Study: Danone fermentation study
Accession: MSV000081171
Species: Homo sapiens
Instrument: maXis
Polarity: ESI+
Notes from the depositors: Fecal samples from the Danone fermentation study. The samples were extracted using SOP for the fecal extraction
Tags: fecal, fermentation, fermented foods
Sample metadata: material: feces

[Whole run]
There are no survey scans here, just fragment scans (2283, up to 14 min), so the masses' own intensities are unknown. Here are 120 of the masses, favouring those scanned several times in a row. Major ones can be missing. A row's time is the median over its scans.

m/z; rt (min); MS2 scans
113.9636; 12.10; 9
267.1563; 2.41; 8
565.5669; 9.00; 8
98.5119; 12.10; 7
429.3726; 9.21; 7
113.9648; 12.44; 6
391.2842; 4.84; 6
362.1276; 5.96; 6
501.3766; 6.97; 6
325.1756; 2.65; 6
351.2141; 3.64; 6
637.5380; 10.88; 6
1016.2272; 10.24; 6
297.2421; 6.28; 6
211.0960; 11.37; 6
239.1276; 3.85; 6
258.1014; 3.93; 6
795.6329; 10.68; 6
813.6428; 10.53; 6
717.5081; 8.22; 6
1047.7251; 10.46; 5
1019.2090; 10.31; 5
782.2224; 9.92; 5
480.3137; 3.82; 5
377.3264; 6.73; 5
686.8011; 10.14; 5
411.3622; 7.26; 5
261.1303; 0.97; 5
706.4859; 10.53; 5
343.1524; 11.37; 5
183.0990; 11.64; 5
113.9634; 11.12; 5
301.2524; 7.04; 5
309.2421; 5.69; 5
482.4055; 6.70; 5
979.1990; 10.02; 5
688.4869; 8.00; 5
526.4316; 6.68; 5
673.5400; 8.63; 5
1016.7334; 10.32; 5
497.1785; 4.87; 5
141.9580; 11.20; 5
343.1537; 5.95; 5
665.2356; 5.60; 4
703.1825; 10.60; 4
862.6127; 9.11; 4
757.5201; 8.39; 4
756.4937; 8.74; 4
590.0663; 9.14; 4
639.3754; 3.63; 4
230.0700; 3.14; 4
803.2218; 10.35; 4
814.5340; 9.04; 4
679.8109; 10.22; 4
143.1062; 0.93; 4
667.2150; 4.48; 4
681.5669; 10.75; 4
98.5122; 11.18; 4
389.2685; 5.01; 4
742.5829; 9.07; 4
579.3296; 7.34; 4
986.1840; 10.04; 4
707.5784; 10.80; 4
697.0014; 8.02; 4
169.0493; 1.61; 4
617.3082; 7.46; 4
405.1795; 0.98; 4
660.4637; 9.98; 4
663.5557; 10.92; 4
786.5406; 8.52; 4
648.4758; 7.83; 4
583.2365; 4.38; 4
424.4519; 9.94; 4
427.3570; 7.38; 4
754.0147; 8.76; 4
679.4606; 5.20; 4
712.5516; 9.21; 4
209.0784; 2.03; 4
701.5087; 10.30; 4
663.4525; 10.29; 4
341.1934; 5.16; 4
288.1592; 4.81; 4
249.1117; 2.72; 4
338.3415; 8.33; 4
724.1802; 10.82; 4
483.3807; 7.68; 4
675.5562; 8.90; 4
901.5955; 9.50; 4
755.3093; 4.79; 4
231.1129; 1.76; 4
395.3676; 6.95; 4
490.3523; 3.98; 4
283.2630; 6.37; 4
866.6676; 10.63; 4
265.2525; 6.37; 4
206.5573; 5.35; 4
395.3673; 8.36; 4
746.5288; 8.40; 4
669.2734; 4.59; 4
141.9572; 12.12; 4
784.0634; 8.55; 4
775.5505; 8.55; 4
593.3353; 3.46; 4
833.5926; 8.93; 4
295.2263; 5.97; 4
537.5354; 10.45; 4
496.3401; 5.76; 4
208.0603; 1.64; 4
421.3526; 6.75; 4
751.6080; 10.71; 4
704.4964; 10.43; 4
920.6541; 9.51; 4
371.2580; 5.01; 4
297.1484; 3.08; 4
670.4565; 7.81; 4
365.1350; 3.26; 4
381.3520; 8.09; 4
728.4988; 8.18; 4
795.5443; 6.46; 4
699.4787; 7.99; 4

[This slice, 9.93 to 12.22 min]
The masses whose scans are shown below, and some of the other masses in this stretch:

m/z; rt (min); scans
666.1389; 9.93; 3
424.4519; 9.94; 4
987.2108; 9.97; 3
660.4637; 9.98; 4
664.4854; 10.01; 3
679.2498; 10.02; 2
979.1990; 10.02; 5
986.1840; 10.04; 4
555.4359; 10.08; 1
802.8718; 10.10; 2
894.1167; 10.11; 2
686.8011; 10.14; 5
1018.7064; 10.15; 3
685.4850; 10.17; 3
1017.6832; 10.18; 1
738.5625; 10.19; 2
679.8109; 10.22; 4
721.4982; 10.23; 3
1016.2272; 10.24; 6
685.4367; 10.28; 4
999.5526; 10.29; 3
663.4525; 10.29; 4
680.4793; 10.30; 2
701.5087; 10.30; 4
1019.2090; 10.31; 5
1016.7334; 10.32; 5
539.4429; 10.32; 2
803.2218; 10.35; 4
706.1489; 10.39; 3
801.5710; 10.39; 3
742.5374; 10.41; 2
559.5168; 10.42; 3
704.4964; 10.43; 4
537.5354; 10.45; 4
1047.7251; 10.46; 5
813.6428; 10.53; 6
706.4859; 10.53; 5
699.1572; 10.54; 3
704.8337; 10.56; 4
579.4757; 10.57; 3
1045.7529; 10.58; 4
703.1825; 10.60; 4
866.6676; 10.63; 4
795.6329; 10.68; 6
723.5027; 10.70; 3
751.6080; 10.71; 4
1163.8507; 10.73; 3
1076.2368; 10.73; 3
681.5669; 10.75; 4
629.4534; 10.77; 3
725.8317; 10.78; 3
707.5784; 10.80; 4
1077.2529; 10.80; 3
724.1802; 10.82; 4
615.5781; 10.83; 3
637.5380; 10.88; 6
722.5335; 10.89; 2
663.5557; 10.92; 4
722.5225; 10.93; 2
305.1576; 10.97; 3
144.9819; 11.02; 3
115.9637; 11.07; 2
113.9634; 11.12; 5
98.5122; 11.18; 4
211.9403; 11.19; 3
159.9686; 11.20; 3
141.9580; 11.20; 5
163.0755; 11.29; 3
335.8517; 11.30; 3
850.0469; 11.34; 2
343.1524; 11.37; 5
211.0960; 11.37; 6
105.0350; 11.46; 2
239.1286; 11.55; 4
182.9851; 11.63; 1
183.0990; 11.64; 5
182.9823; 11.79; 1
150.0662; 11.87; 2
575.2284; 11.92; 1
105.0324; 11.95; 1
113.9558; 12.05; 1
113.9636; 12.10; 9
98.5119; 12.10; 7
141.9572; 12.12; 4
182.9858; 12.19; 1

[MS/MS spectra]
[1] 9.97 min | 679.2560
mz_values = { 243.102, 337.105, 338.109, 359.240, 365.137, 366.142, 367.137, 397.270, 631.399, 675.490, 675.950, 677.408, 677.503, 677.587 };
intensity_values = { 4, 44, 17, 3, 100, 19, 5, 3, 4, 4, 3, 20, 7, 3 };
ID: Ranked ion formulas (unconfirmed): C33H43O15+ 0.25. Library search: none.

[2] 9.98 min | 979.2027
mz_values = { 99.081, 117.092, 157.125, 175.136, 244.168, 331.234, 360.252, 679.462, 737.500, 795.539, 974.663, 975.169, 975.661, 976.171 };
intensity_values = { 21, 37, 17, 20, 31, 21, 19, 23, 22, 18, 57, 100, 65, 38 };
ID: No formula scored well. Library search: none.

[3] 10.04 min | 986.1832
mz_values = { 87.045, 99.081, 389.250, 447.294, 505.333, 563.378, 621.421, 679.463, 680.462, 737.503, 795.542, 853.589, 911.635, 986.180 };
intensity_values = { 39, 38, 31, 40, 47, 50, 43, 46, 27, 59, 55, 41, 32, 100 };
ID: Fragments with one fitting formula: 87.045 C4H7O2+. No formula scored well. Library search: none.

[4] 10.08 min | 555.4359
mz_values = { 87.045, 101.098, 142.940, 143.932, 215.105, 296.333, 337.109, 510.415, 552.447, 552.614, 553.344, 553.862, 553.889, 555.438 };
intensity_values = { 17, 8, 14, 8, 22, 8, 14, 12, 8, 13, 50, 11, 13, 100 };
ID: Losses from the precursor: CH3NO to 510.415. Fragments with one fitting formula: 87.045 C4H7O2+. No formula scored well. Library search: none.

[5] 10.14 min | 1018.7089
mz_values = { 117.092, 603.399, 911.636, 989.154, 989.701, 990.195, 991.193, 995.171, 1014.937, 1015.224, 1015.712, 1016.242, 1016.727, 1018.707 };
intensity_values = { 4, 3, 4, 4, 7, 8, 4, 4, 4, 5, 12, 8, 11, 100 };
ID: Fragments with one fitting formula: 117.092 C6H13O2+. No formula scored well. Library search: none.

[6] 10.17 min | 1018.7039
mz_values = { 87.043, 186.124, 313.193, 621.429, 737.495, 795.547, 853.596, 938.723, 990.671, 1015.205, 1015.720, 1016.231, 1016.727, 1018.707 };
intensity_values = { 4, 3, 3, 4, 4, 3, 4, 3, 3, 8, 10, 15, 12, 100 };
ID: Losses from the precursor: C2H4 to 990.671. Fragments with one fitting formula: 87.043 C4H7O2+. No formula scored well. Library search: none.

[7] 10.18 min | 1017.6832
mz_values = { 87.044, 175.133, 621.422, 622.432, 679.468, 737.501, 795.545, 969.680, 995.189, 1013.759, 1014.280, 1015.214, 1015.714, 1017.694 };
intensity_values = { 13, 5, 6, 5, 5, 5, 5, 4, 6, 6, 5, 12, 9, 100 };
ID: Losses from the precursor: CH4S to 969.680. Fragments with one fitting formula: 87.044 C4H7O2+. No formula scored well. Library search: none.

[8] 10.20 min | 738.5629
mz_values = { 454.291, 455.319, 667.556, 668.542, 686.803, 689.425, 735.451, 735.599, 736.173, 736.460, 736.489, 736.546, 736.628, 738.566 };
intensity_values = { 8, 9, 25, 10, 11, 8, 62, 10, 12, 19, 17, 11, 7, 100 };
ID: Ion formula probably C44H77NNaO6+. This ion alone may not settle the call.

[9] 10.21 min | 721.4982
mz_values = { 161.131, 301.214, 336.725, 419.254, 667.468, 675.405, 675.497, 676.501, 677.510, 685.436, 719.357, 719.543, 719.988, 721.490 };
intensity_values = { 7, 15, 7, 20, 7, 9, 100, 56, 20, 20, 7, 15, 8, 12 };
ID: Losses from the precursor: CO2 to 677.510. Ranked ion formulas (unconfirmed): C40H69N2O9+ 0.16. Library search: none.

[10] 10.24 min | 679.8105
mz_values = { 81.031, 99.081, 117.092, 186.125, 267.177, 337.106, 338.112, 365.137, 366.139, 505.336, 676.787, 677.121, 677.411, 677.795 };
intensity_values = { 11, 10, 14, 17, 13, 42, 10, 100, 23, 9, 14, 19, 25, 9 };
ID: Fragments with one fitting formula: 99.081 C6H11O+. No formula scored well. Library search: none.

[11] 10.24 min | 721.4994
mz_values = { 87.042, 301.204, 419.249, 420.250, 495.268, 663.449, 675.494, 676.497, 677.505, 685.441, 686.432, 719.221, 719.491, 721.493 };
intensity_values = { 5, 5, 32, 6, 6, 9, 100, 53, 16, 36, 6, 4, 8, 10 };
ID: Losses from the precursor: CO2 to 677.505, CH2O2 to 675.494. No formula scored well. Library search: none.

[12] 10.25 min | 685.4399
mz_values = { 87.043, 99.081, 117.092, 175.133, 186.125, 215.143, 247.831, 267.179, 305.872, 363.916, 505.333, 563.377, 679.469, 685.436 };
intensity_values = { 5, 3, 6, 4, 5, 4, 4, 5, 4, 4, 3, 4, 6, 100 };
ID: Ion formula probably C42H63NaO4P+. This ion alone may not settle the call.

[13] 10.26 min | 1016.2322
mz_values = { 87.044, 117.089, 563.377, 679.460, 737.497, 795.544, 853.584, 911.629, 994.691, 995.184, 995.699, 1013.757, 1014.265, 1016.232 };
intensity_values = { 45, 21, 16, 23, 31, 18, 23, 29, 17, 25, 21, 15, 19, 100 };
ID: Fragments with one fitting formula: 87.044 C4H7O2+. No formula scored well. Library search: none.

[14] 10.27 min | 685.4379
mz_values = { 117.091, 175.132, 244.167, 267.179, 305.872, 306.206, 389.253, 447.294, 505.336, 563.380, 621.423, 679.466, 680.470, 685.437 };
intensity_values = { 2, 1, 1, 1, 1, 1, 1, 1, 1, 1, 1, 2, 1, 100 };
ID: Ion formula probably C42H63NaO4P+. This ion alone may not settle the call.

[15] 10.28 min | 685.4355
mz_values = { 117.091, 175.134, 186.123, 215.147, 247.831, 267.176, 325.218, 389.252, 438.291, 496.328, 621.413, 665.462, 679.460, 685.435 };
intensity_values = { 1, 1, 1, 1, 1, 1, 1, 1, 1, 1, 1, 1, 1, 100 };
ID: Ion formula probably C42H63NaO4P+. This ion alone may not settle the call.

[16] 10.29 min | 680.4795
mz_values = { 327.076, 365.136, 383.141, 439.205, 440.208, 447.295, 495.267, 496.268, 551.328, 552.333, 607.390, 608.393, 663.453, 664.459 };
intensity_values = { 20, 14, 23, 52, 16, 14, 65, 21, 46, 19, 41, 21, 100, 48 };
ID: Likely Tris(2,4-di-tert-butylphenyl)phosphate, CC(C)(C)c1ccc(OP(=O)(Oc2ccc(C(C)(C)C)cc2C(C)(C)C)Oc2ccc(C(C)(C)C)cc2C(C)(C)C)c(C(C)(C)C)c1 (C42H63O4P, [M+NH4]+). Likely class: Organic phosphoric acids and derivatives.
Chance of each structure for C42H63O4P [M+NH4]+:
  Tris(2,4-di-tert-butylphenyl)phosphate, CC(C)(C)c1ccc(OP(=O)(Oc2ccc(C(C)(C)C)cc2C(C)(C)C)Oc2ccc(C(C)(C)C)cc2C(C)(C)C)c(C(C)(C)C)c1: 0.74
  something else: 0.26
Assigned peaks:
  327.076: C18H16O4P+
  383.141: C22H24O4P+
  439.205: C26H32O4P+
  495.267: C30H40O4P+
  551.328: C34H48O4P+
  607.390: C38H56O4P+
  663.453: C42H64O4P+

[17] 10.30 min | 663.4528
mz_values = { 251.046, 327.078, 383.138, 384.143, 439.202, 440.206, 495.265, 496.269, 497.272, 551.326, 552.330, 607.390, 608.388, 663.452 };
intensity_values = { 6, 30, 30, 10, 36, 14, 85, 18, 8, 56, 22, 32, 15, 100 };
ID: Elutes with scan 16, and the two masses fit one molecule, C42H63O4P, as [M+NH4]+ there and [M+H]+ here. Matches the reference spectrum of Tris(2,4-di-tert-butylphenyl)phosphate. Formula C42H63O4P, ion [M+H]+, structure CC(C)(C)c1ccc(OP(=O)(Oc2ccc(C(C)(C)C)cc2C(C)(C)C)Oc2ccc(C(C)(C)C)cc2C(C)(C)C)c(C(C)(C)C)c1. Belongs to Organic acids and derivatives > Organic phosphoric acids and derivatives.
Assigned peaks:
  383.138: C22H24O4P+
  439.202: C26H32O4P+
  495.265: C30H40O4P+
  551.326: C34H48O4P+
  607.390: C38H56O4P+
  663.452: C42H64O4P+ (precursor)

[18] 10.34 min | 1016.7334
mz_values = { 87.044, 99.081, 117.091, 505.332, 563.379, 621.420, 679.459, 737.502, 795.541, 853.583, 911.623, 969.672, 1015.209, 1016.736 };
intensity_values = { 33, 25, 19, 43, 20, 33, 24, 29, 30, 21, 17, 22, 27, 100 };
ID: Fragments with one fitting formula: 99.081 C6H11O+, 87.044 C4H7O2+. No formula scored well. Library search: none.

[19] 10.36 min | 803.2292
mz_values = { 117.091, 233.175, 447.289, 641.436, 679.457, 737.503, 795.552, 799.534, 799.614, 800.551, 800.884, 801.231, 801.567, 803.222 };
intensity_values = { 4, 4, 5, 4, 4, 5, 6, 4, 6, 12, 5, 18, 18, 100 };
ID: No formula scored well. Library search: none.

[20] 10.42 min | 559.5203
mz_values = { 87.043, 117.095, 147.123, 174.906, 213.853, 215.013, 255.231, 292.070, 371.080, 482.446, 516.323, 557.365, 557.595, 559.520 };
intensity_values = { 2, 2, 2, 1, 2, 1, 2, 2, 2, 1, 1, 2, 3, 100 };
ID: Ion formula probably C34H68N2NaO2+. This ion alone may not settle the call.

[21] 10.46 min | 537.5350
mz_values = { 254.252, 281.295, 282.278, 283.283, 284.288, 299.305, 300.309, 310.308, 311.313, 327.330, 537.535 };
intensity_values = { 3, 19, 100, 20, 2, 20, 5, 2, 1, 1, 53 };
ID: [M+H]+ of C34H68N2O2; a weak lead is N-[2-(hexadecanoylamino)ethyl]hexadecanamide, CCCCCCCCCCCCCCCC(=O)NCCNC(=O)CCCCCCCCCCCCCCC or something close to it. Likely class: Fatty Acyls.
Assigned peaks:
  281.295: C18H37N2+
  282.278: C18H36NO+
  299.305: C18H39N2O+
  537.535: C34H69N2O2+ (precursor)

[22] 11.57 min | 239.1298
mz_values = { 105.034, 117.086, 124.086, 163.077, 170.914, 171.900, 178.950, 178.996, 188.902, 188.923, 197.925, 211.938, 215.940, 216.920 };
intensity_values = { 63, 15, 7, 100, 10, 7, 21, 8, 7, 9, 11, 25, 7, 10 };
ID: Ion formula C13H19O4+; adduct and structure open. A better scan would help confirm this. Much of the strong signal is not assigned to this ion.

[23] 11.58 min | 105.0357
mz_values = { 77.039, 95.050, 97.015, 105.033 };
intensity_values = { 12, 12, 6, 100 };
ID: Ion formula probably C7H5O+.

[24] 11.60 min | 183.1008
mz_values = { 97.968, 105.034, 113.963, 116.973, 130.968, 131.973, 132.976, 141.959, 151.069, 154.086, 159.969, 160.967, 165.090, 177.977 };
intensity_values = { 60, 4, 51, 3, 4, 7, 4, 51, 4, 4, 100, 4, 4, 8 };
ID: Reads as inorganic or metal-containing ion.

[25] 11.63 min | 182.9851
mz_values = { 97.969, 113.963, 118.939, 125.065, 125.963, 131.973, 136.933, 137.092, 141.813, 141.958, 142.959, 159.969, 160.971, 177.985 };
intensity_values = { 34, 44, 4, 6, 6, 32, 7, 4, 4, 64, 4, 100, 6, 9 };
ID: Reads as inorganic or metal-containing ion.

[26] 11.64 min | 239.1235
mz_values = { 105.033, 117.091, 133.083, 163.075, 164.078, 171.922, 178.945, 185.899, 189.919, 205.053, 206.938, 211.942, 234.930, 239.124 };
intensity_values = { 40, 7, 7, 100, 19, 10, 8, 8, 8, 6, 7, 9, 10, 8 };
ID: Ion formula probably C11H20NaO4+. A better scan would help confirm this.

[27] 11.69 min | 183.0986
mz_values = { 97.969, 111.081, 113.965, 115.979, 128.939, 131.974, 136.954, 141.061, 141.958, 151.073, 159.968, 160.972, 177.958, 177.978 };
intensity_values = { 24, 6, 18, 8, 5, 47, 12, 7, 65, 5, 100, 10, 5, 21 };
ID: Reads as inorganic or metal-containing ion.

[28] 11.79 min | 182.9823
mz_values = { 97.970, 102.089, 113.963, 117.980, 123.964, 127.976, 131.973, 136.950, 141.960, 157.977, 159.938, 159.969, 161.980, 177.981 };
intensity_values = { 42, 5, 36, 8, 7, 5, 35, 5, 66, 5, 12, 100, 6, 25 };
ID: Reads as inorganic or metal-containing ion.

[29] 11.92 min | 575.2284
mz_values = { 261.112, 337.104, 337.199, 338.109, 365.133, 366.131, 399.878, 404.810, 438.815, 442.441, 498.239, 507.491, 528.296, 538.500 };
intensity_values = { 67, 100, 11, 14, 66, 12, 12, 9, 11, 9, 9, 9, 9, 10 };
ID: Likely formula C31H36O9 ([M+Na]+, ion C31H36NaO9+). A better scan would help confirm this.
Assigned peaks:
  261.112: C15H17O4+
  365.133: C20H22NaO5+

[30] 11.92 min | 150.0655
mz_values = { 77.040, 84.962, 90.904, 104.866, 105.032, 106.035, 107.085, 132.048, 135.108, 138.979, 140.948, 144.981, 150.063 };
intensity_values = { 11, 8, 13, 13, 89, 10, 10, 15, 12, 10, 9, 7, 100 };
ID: Ion formula probably C7H8N3O+. A better scan would help confirm this.
Chance of each structure for C7H7N3O [M+H]+:
  N-diazenylbenzamide, N=NNC(=O)c1ccccc1: 0.13
  something else: 0.87
Assigned peaks:
  77.040: C6H5+

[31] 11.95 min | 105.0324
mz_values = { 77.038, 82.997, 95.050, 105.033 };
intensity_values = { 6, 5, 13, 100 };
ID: Ion formula C7H5O+; adduct and structure open. A better scan would help confirm this.

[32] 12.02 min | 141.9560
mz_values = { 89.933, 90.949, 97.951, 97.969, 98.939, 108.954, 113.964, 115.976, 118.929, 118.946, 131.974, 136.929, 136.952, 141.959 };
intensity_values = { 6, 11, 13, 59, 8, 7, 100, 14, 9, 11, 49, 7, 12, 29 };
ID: Reads as inorganic or metal-containing ion.

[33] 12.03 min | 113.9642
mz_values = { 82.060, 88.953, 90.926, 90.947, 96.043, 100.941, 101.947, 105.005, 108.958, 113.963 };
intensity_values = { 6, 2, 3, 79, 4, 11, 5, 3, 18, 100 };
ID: Likely iron adduct ion: FeC2H4NO+.

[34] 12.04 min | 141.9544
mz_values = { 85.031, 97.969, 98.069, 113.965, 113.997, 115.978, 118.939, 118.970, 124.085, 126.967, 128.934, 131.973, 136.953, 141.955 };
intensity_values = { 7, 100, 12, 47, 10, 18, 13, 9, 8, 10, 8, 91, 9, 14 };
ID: Reads as inorganic or metal-containing ion.

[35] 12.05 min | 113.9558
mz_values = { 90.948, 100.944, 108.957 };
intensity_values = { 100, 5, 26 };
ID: Reads as inorganic or metal-containing ion. A better scan would help confirm this.

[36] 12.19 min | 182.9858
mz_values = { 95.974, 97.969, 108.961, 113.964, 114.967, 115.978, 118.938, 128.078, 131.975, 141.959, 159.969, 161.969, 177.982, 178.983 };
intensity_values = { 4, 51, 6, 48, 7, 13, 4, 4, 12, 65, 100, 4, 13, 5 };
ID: Reads as inorganic or metal-containing ion.

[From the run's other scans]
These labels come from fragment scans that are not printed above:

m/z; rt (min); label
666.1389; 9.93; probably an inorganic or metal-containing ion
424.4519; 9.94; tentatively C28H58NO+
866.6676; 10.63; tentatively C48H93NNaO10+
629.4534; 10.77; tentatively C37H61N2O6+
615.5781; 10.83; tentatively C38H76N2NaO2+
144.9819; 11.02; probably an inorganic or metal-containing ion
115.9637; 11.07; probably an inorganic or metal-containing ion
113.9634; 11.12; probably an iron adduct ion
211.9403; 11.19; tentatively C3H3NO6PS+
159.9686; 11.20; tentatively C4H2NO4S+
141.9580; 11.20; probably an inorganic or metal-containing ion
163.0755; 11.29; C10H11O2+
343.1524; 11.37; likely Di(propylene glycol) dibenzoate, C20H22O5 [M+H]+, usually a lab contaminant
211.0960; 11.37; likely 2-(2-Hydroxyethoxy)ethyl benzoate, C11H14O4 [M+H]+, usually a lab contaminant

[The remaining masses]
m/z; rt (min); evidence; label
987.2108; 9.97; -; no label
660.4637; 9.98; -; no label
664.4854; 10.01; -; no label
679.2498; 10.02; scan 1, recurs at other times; no label (perhaps background, or a peak's tail)
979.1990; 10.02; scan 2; no label
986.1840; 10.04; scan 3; no label
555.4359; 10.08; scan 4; no label
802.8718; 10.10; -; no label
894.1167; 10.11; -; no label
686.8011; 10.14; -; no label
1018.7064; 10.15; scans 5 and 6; no label
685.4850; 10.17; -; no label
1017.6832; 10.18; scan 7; no label
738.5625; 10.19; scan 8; tentatively C44H77NNaO6+
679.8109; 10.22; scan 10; no label
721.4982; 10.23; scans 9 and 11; no label
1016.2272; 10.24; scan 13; no label
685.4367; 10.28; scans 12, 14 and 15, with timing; probably [M+Na]+ of the molecule that gives 663.4525 (putatively Tris(2,4-di-tert-butylphenyl)phosphate), usually a lab contaminant
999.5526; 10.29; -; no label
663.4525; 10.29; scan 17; putatively Tris(2,4-di-tert-butylphenyl)phosphate, C42H63O4P [M+H]+, usually a lab contaminant
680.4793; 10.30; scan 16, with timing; probably [M+NH4]+ of the molecule that gives 663.4525 (putatively Tris(2,4-di-tert-butylphenyl)phosphate), usually a lab contaminant
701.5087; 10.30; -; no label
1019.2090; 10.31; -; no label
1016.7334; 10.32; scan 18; no label
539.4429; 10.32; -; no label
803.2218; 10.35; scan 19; no label
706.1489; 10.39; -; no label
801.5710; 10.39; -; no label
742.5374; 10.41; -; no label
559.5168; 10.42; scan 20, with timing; probably [M+Na]+ of the molecule that gives 537.5354 (tentatively N-[2-(hexadecanoylamino)ethyl]hexadecanamide or an isomer), usually a lab contaminant
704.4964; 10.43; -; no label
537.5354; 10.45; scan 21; tentatively N-[2-(hexadecanoylamino)ethyl]hexadecanamide or an isomer, C34H68N2O2 [M+H]+, usually a lab contaminant
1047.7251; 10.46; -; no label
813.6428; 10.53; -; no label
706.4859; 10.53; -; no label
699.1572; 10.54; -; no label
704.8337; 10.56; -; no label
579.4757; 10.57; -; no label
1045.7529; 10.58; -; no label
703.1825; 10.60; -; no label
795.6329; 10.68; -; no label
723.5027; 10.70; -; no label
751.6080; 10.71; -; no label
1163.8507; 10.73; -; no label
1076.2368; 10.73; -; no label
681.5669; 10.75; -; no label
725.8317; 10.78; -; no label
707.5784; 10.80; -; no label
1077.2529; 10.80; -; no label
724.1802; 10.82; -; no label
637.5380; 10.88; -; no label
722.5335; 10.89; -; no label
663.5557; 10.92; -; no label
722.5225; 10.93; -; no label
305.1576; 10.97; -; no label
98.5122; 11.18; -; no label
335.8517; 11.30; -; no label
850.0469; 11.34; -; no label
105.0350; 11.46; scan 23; tentatively C7H5O+
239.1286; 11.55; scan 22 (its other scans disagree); probably C13H19O4+ (the spectrum may be mixed)
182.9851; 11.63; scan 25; probably an inorganic or metal-containing ion
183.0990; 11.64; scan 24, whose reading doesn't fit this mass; no label
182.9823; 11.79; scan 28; probably an inorganic or metal-containing ion
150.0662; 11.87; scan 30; tentatively C7H8N3O+
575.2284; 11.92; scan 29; probably C31H36O9 [M+Na]+
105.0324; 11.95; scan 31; probably C7H5O+
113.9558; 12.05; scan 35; probably an inorganic or metal-containing ion
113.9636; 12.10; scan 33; probably an iron adduct ion
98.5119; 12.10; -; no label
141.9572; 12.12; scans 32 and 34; probably an inorganic or metal-containing ion
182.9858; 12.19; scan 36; probably an inorganic or metal-containing ion

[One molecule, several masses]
- At 10.29 min, 3 masses probably come from one molecule, putatively Tris(2,4-di-tert-butylphenyl)phosphate (C42H63O4P), usually a lab contaminant: 663.4525 [M+H]+, 685.4367 [M+Na]+ and 680.4793 [M+NH4]+.
- At 10.45 min, 2 masses probably come from one molecule, tentatively N-[2-(hexadecanoylamino)ethyl]hexadecanamide or an isomer (C34H68N2O2), usually a lab contaminant: 537.5354 [M+H]+ and 559.5168 [M+Na]+.